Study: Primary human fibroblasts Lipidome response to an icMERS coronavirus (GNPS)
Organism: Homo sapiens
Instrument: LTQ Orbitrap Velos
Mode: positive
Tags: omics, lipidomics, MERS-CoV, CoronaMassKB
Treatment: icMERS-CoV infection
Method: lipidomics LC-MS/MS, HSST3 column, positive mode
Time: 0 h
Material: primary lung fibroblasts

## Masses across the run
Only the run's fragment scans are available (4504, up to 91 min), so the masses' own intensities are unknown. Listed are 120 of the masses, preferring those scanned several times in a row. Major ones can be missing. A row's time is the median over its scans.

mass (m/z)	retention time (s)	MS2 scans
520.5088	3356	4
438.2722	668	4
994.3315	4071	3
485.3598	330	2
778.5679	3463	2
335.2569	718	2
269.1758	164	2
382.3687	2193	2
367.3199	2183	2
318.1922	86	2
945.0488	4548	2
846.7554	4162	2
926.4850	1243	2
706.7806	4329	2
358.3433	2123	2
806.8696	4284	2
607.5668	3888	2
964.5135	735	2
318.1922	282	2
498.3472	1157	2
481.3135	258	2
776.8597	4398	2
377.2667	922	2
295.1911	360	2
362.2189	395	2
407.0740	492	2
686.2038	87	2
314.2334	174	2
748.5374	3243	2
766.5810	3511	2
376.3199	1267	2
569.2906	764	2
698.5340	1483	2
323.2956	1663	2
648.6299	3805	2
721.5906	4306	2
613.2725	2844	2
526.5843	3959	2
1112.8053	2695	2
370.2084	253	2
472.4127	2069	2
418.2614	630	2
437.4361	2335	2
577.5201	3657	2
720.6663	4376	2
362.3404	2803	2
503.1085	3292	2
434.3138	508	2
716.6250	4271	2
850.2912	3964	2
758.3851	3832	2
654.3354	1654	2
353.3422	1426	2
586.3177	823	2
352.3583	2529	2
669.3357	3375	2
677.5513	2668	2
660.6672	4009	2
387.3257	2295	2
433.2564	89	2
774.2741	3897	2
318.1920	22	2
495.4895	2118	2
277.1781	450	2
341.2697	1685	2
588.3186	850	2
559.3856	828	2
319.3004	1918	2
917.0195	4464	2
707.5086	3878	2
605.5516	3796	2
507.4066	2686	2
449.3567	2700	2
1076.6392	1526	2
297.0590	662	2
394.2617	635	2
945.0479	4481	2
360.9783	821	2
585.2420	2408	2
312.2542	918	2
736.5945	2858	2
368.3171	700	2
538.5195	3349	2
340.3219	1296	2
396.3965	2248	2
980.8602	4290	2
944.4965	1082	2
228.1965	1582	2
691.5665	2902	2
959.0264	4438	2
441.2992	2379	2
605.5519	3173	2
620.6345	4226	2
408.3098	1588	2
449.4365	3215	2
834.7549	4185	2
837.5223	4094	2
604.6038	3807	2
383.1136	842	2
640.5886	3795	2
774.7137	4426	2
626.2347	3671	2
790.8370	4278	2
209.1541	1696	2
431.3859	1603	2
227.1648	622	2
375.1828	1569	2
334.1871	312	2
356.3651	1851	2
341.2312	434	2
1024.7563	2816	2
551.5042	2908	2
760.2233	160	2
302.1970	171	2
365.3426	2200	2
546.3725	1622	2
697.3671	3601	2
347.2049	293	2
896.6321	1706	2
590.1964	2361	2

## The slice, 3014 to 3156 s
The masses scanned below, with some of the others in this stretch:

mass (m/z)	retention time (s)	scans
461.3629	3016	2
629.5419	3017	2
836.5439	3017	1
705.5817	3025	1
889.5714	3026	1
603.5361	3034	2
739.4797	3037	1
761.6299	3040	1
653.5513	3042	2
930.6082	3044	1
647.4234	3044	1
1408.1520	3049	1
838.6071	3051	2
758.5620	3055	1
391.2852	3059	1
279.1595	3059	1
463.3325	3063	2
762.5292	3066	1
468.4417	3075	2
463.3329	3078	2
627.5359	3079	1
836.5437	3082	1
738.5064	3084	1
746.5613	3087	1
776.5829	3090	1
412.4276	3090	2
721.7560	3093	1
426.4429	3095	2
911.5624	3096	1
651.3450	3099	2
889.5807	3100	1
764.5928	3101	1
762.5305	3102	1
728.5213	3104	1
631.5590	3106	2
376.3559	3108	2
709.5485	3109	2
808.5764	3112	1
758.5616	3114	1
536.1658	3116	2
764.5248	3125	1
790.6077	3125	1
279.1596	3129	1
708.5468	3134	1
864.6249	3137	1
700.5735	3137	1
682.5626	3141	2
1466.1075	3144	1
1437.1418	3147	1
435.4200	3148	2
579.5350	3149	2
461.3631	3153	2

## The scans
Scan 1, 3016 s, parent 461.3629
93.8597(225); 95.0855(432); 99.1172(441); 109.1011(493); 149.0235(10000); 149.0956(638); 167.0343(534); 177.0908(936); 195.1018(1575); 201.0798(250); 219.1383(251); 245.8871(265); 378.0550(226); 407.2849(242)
Ion formula probably C29H49O4+.
Fragment ions:
m/z 95.0855 C7H11+
m/z 99.1172 C7H15+
m/z 109.1011 C8H13+
m/z 149.0235 C8H5O3+
m/z 149.0956 C10H13O+
m/z 167.0343 C8H7O4+
m/z 177.0908 C11H13O2+
m/z 195.1018 C11H15O3+

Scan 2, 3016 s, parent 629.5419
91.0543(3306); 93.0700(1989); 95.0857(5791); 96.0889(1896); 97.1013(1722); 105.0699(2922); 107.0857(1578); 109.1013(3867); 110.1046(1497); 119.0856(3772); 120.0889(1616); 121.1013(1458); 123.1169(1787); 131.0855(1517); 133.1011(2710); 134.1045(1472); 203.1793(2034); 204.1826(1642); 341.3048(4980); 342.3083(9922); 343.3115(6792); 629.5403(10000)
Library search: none. Formula: undetermined. Small ions: 133.1011 C10H13+, 131.0855 C10H11+, 123.1169 C9H15+, 121.1013 C9H13+, 119.0856 C9H11+, 109.1013 C8H13+, 107.0857 C8H11+, 105.0699 C8H9+, 97.1013 C7H13+, 95.0857 C7H11+, 93.0700 C7H9+, 91.0543 C7H7+.

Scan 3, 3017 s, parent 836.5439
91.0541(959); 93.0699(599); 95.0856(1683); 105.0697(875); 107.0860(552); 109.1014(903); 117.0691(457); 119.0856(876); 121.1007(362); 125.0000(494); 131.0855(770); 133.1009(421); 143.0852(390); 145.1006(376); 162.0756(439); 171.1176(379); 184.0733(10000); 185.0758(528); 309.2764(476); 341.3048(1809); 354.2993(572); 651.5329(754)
C46H79NO10P+; most likely C46H78NO10P as [M+H]+. No structure assigned. Class: Glycerophospholipids.
Fragment ions:
m/z 91.0541 C7H7+
m/z 93.0699 C7H9+
m/z 95.0856 C7H11+
m/z 105.0697 C8H9+
m/z 107.0860 C8H11+
m/z 109.1014 C8H13+
m/z 117.0691 C9H9+
m/z 119.0856 C9H11+
m/z 125.0000 C2H6O4P+
m/z 131.0855 C10H11+
m/z 133.1009 C10H13+
m/z 162.0756 C6H12NO4+
m/z 184.0733 C5H15NO4P+
m/z 341.3048 C21H41O3+
m/z 354.2993 C21H40NO3+

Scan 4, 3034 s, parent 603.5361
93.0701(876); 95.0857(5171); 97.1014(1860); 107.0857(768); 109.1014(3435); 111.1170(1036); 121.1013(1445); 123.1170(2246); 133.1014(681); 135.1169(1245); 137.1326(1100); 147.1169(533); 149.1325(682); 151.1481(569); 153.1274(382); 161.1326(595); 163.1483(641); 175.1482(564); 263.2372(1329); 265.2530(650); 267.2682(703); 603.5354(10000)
C39H71O4+; most likely C39H72O5 as [M+H-H2O]+. No structure assigned. Class: Glycerolipids.
Fragment ions:
m/z 93.0701 C7H9+
m/z 95.0857 C7H11+
m/z 97.1014 C7H13+
m/z 107.0857 C8H11+
m/z 109.1014 C8H13+
m/z 111.1170 C8H15+
m/z 121.1013 C9H13+
m/z 123.1170 C9H15+
m/z 133.1014 C10H13+
m/z 135.1169 C10H15+
m/z 137.1326 C10H17+
m/z 147.1169 C11H15+
m/z 149.1325 C11H17+
m/z 151.1481 C11H19+
m/z 153.1274 C10H17O+
m/z 161.1326 C12H17+
m/z 163.1483 C12H19+
m/z 175.1482 C13H19+
m/z 263.2372 C18H31O+
m/z 265.2530 C18H33O+
m/z 267.2682 C18H35O+
m/z 603.5354 C39H71O4+ precursor

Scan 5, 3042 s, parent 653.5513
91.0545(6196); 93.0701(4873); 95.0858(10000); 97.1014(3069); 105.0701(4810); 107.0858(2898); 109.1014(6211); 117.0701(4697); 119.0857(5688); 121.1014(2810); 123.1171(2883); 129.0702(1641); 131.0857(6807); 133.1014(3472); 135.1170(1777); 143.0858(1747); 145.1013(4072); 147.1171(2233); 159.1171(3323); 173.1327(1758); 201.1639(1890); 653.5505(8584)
Ion formula C43H73O4+; adduct and structure open.
Fragment ions:
m/z 91.0545 C7H7+
m/z 93.0701 C7H9+
m/z 95.0858 C7H11+
m/z 97.1014 C7H13+
m/z 105.0701 C8H9+
m/z 107.0858 C8H11+
m/z 109.1014 C8H13+
m/z 117.0701 C9H9+
m/z 119.0857 C9H11+
m/z 121.1014 C9H13+
m/z 123.1171 C9H15+
m/z 129.0702 C10H9+
m/z 131.0857 C10H11+
m/z 133.1014 C10H13+
m/z 135.1170 C10H15+
m/z 143.0858 C11H11+
m/z 145.1013 C11H13+
m/z 147.1171 C11H15+
m/z 159.1171 C12H15+
m/z 173.1327 C13H17+
m/z 201.1639 C15H21+
m/z 653.5505 C43H73O4+ precursor

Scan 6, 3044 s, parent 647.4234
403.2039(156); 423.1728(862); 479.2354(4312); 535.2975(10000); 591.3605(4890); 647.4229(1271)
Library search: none. Formula candidates: C30H63O14+, score 0.55. Top candidate: [M+H]+ of C30H62O14. Assuming C30H63O14+: fragment formulas: 591.3605 C26H55O14+, 535.2975 C22H47O14+, 479.2354 C18H39O14+, 423.1728 C14H31O14+. Precursor loses C4H8 to 591.3605.

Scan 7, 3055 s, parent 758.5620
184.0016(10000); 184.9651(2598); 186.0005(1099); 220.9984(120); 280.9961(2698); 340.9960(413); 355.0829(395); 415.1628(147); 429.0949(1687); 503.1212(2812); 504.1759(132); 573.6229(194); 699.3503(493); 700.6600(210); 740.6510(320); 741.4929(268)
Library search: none. Formula candidates: C42H82NO6P2+, score 0.16.

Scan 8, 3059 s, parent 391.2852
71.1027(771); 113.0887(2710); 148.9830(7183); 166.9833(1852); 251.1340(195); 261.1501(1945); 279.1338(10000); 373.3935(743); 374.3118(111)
Ion formula probably C24H39O4+. Much of the strong signal is not assigned to this ion.

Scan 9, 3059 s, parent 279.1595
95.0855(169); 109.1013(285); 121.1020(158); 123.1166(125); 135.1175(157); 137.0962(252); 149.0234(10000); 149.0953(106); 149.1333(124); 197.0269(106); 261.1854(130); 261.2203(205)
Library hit: Dibutyl phthalate; C16H22O4; [M+H]+; O(CCCC)C(=O)c1ccccc1C(=O)OCCCC. Regioisomers cannot be ruled out by MS2.
Fragment ions:
m/z 95.0855 C7H11+
m/z 109.1013 C8H13+
m/z 121.1020 C9H13+
m/z 123.1166 C9H15+
m/z 135.1175 C10H15+
m/z 137.0962 C9H13O+
m/z 149.0234 C8H5O3+

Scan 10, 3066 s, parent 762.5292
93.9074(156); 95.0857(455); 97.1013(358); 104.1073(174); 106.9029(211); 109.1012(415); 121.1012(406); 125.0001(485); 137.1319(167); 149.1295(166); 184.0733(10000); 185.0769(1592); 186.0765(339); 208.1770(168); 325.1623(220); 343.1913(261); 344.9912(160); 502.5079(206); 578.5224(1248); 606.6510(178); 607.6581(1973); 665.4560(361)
C40H77NO10P+; most likely C40H76NO10P as [M+H]+. No structure assigned.
Fragment ions:
m/z 95.0857 C7H11+
m/z 109.1012 C8H13+
m/z 121.1012 C9H13+
m/z 125.0001 C2H6O4P+
m/z 184.0733 C5H15NO4P+

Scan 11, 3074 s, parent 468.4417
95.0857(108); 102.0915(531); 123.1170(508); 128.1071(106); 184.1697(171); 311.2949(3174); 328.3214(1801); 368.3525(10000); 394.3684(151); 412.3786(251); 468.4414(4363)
C29H58NO3+; most likely C29H57NO3 as [M+H]+. No structure assigned. Class: Fatty Acyls.
Ranked candidates for C29H57NO3 [M+H]+:
CCCCCCCCCCCCCCCCCC(=O)OCCN1C(C)(C)CC(O)CC1(C)C, p=52%
something else, p=48%
Fragment ions:
m/z 102.0915 C5H12NO+
m/z 123.1170 C9H15+
m/z 311.2949 C20H39O2+
m/z 328.3214 C20H42NO2+
m/z 368.3525 C23H46NO2+
m/z 468.4414 C29H58NO3+ precursor

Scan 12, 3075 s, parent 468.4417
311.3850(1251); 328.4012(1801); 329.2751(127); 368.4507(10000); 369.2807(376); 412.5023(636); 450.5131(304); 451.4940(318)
Ion formula C29H58NO3+; adduct and structure open. This scan alone may not settle the call. Much of the strong signal is not assigned to this ion.

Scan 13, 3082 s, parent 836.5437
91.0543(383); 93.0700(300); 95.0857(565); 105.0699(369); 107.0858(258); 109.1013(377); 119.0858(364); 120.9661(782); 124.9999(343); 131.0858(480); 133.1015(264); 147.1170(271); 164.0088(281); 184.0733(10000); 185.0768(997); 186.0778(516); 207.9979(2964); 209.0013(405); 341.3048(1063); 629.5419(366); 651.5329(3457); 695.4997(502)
Fragments are those of a phosphatidylserine. Mass fits PS 40:6, C46H78NO10P, as [M+H]+.
Fragment ions:
m/z 95.0857 C7H11+
m/z 131.0858 C10H11+
m/z 341.3048 C21H41O3+
m/z 695.4997 C40H72O7P+

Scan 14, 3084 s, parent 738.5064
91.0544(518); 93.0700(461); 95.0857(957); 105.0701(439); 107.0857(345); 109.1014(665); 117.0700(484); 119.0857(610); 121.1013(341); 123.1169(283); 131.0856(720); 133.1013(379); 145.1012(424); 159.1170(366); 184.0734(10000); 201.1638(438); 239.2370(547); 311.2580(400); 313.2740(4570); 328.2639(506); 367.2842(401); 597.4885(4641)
Ion formula C41H73NO8P+; adduct and structure open.
Fragment ions:
m/z 91.0544 C7H7+
m/z 93.0700 C7H9+
m/z 95.0857 C7H11+
m/z 105.0701 C8H9+
m/z 109.1014 C8H13+
m/z 117.0700 C9H9+
m/z 119.0857 C9H11+
m/z 131.0856 C10H11+
m/z 145.1012 C11H13+
m/z 184.0734 C5H15NO4P+
m/z 201.1638 C15H21+
m/z 239.2370 C16H31O+
m/z 311.2580 C19H35O3+
m/z 313.2740 C19H37O3+
m/z 328.2639 C22H34NO+
m/z 367.2842 C22H39O4+
m/z 597.4885 C39H65O4+

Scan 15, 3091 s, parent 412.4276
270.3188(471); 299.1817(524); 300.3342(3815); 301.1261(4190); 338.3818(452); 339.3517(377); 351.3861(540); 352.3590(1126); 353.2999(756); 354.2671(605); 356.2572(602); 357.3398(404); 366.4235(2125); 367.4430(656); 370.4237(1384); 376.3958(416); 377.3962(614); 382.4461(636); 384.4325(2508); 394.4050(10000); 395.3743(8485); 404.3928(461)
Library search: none. Formula: undetermined. Precursor loses CO to 384.4325, CH2O2 to 366.4235.

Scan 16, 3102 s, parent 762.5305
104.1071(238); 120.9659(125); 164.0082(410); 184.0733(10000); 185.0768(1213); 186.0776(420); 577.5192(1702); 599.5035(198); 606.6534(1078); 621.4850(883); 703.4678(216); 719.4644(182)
C40H77NO10P+; most likely C40H76NO10P as [M+H]+. No structure assigned.
Fragment ions:
m/z 184.0733 C5H15NO4P+
m/z 577.5192 C37H69O4+
m/z 621.4850 C34H70O7P+

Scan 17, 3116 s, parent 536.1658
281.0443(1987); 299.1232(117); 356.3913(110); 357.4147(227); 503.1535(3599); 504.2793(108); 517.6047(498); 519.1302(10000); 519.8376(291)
Reads as siloxane background ion. This scan alone may not settle the call.

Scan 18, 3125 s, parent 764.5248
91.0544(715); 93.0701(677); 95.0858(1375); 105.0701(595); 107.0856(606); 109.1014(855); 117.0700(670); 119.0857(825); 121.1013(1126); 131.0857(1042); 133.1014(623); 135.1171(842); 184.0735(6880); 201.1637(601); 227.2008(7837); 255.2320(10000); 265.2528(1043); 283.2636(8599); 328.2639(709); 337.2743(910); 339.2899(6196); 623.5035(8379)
Ion formula probably C43H75NO8P+. This scan alone may not settle the call.
Fragment ions:
m/z 91.0544 C7H7+
m/z 93.0701 C7H9+
m/z 95.0858 C7H11+
m/z 105.0701 C8H9+
m/z 107.0856 C8H11+
m/z 109.1014 C8H13+
m/z 117.0700 C9H9+
m/z 119.0857 C9H11+
m/z 121.1013 C9H13+
m/z 131.0857 C10H11+
m/z 133.1014 C10H13+
m/z 135.1171 C10H15+
m/z 184.0735 C5H15NO4P+
m/z 201.1637 C15H21+
m/z 227.2008 C14H27O2+
m/z 255.2320 C16H31O2+
m/z 265.2528 C18H33O+
m/z 283.2636 C18H35O2+
m/z 328.2639 C22H34NO+
m/z 337.2743 C21H37O3+
m/z 339.2899 C21H39O3+
m/z 623.5035 C41H67O4+

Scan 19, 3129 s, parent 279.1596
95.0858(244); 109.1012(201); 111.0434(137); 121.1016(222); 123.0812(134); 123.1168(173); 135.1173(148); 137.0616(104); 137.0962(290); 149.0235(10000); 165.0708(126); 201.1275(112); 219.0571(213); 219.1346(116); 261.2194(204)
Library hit: Dibutyl phthalate; C16H22O4; [M+H]+; CCCCOC(=O)c1ccccc1C(=O)OCCCC. No standard was run, so an isomer is possible.
Fragment ions:
m/z 95.0858 C7H11+
m/z 109.1012 C8H13+
m/z 121.1016 C9H13+
m/z 123.0812 C8H11O+
m/z 123.1168 C9H15+
m/z 135.1173 C10H15+
m/z 137.0962 C9H13O+
m/z 149.0235 C8H5O3+

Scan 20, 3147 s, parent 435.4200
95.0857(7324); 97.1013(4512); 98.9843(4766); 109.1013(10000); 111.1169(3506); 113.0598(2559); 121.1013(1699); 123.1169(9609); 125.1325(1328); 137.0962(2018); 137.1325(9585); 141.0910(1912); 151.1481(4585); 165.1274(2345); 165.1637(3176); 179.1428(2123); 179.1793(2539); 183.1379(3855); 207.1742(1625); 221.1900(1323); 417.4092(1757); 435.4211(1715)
Ion formula C29H55O2+; adduct and structure open.
Fragment ions:
m/z 95.0857 C7H11+
m/z 97.1013 C7H13+
m/z 109.1013 C8H13+
m/z 111.1169 C8H15+
m/z 113.0598 C6H9O2+
m/z 121.1013 C9H13+
m/z 123.1169 C9H15+
m/z 125.1325 C9H17+
m/z 137.0962 C9H13O+
m/z 137.1325 C10H17+
m/z 141.0910 C8H13O2+
m/z 151.1481 C11H19+
m/z 165.1274 C11H17O+
m/z 165.1637 C12H21+
m/z 179.1428 C12H19O+
m/z 179.1793 C13H23+
m/z 183.1379 C11H19O2+
m/z 207.1742 C14H23O+
m/z 221.1900 C15H25O+
m/z 417.4092 C29H53O+ (H2O lost)
m/z 435.4211 C29H55O2+ precursor

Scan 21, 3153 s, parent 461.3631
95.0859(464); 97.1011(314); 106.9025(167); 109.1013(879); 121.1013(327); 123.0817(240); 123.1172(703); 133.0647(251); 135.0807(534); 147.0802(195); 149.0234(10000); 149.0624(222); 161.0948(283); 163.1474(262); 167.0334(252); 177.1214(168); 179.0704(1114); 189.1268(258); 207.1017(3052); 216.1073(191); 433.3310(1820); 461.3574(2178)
Ion formula C29H49O4+; adduct and structure open. Class: Benzene and substituted derivatives.
Fragment ions:
m/z 95.0859 C7H11+
m/z 109.1013 C8H13+
m/z 123.1172 C9H15+
m/z 135.0807 C9H11O+
m/z 149.0234 C8H5O3+
m/z 179.0704 C10H11O3+
m/z 207.1017 C12H15O3+
m/z 433.3310 C27H45O4+ (C2H4 lost)

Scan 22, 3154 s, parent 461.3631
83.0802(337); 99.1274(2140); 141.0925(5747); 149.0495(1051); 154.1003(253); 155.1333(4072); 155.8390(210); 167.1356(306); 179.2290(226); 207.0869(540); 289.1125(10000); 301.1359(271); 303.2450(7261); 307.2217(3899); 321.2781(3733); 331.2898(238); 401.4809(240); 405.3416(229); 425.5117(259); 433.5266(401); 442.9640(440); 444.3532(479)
Ion formula C29H49O4+; adduct and structure open. This scan alone may not settle the call. Much of the strong signal is not assigned to this ion.

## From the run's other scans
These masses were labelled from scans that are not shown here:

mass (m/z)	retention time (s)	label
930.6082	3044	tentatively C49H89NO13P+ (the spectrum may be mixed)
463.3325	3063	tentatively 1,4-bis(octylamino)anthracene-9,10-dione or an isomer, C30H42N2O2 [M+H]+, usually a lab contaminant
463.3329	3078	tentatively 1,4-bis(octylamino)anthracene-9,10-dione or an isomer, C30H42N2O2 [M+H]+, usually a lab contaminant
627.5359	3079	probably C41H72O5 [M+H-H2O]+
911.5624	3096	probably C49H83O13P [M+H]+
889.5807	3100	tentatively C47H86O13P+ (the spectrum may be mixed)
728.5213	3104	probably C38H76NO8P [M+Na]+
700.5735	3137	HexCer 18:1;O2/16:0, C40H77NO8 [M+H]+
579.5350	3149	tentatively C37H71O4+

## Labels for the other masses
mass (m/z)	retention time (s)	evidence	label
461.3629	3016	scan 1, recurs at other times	tentatively C29H49O4+ (perhaps background, or a peak's tail)
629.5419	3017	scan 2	no label
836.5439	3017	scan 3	probably C46H78NO10P [M+H]+
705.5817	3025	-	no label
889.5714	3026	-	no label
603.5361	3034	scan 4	probably C39H72O5 [M+H-H2O]+
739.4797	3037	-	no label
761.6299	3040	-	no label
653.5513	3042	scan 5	C43H73O4+
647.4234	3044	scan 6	no label
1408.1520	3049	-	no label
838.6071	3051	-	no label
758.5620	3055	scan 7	no label
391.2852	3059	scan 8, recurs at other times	tentatively C24H39O4+ (the spectrum may be mixed) (perhaps background, or a peak's tail)
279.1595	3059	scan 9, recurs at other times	putatively Dibutyl phthalate or an isomer, C16H22O4 [M+H]+, usually a lab contaminant (perhaps background, or a peak's tail)
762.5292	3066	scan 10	probably C40H76NO10P [M+H]+
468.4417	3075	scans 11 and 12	probably C29H57NO3 [M+H]+
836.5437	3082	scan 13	PS 40:6, C46H78NO10P [M+H]+
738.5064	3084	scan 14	C41H73NO8P+
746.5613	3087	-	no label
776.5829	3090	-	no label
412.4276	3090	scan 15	no label
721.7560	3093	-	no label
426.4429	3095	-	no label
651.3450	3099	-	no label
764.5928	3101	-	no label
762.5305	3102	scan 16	probably C40H76NO10P [M+H]+
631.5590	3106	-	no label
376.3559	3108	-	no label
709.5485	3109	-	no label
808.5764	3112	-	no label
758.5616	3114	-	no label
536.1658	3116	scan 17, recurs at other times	probably a siloxane background ion (perhaps background, or a peak's tail)
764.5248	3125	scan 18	tentatively C43H75NO8P+
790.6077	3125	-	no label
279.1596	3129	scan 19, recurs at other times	putatively Dibutyl phthalate or an isomer, C16H22O4 [M+H]+, usually a lab contaminant (perhaps background, or a peak's tail)
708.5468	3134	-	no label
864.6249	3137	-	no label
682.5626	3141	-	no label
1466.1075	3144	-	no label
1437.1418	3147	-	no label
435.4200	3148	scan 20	C29H55O2+
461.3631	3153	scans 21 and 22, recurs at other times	C29H49O4+ (perhaps background, or a peak's tail)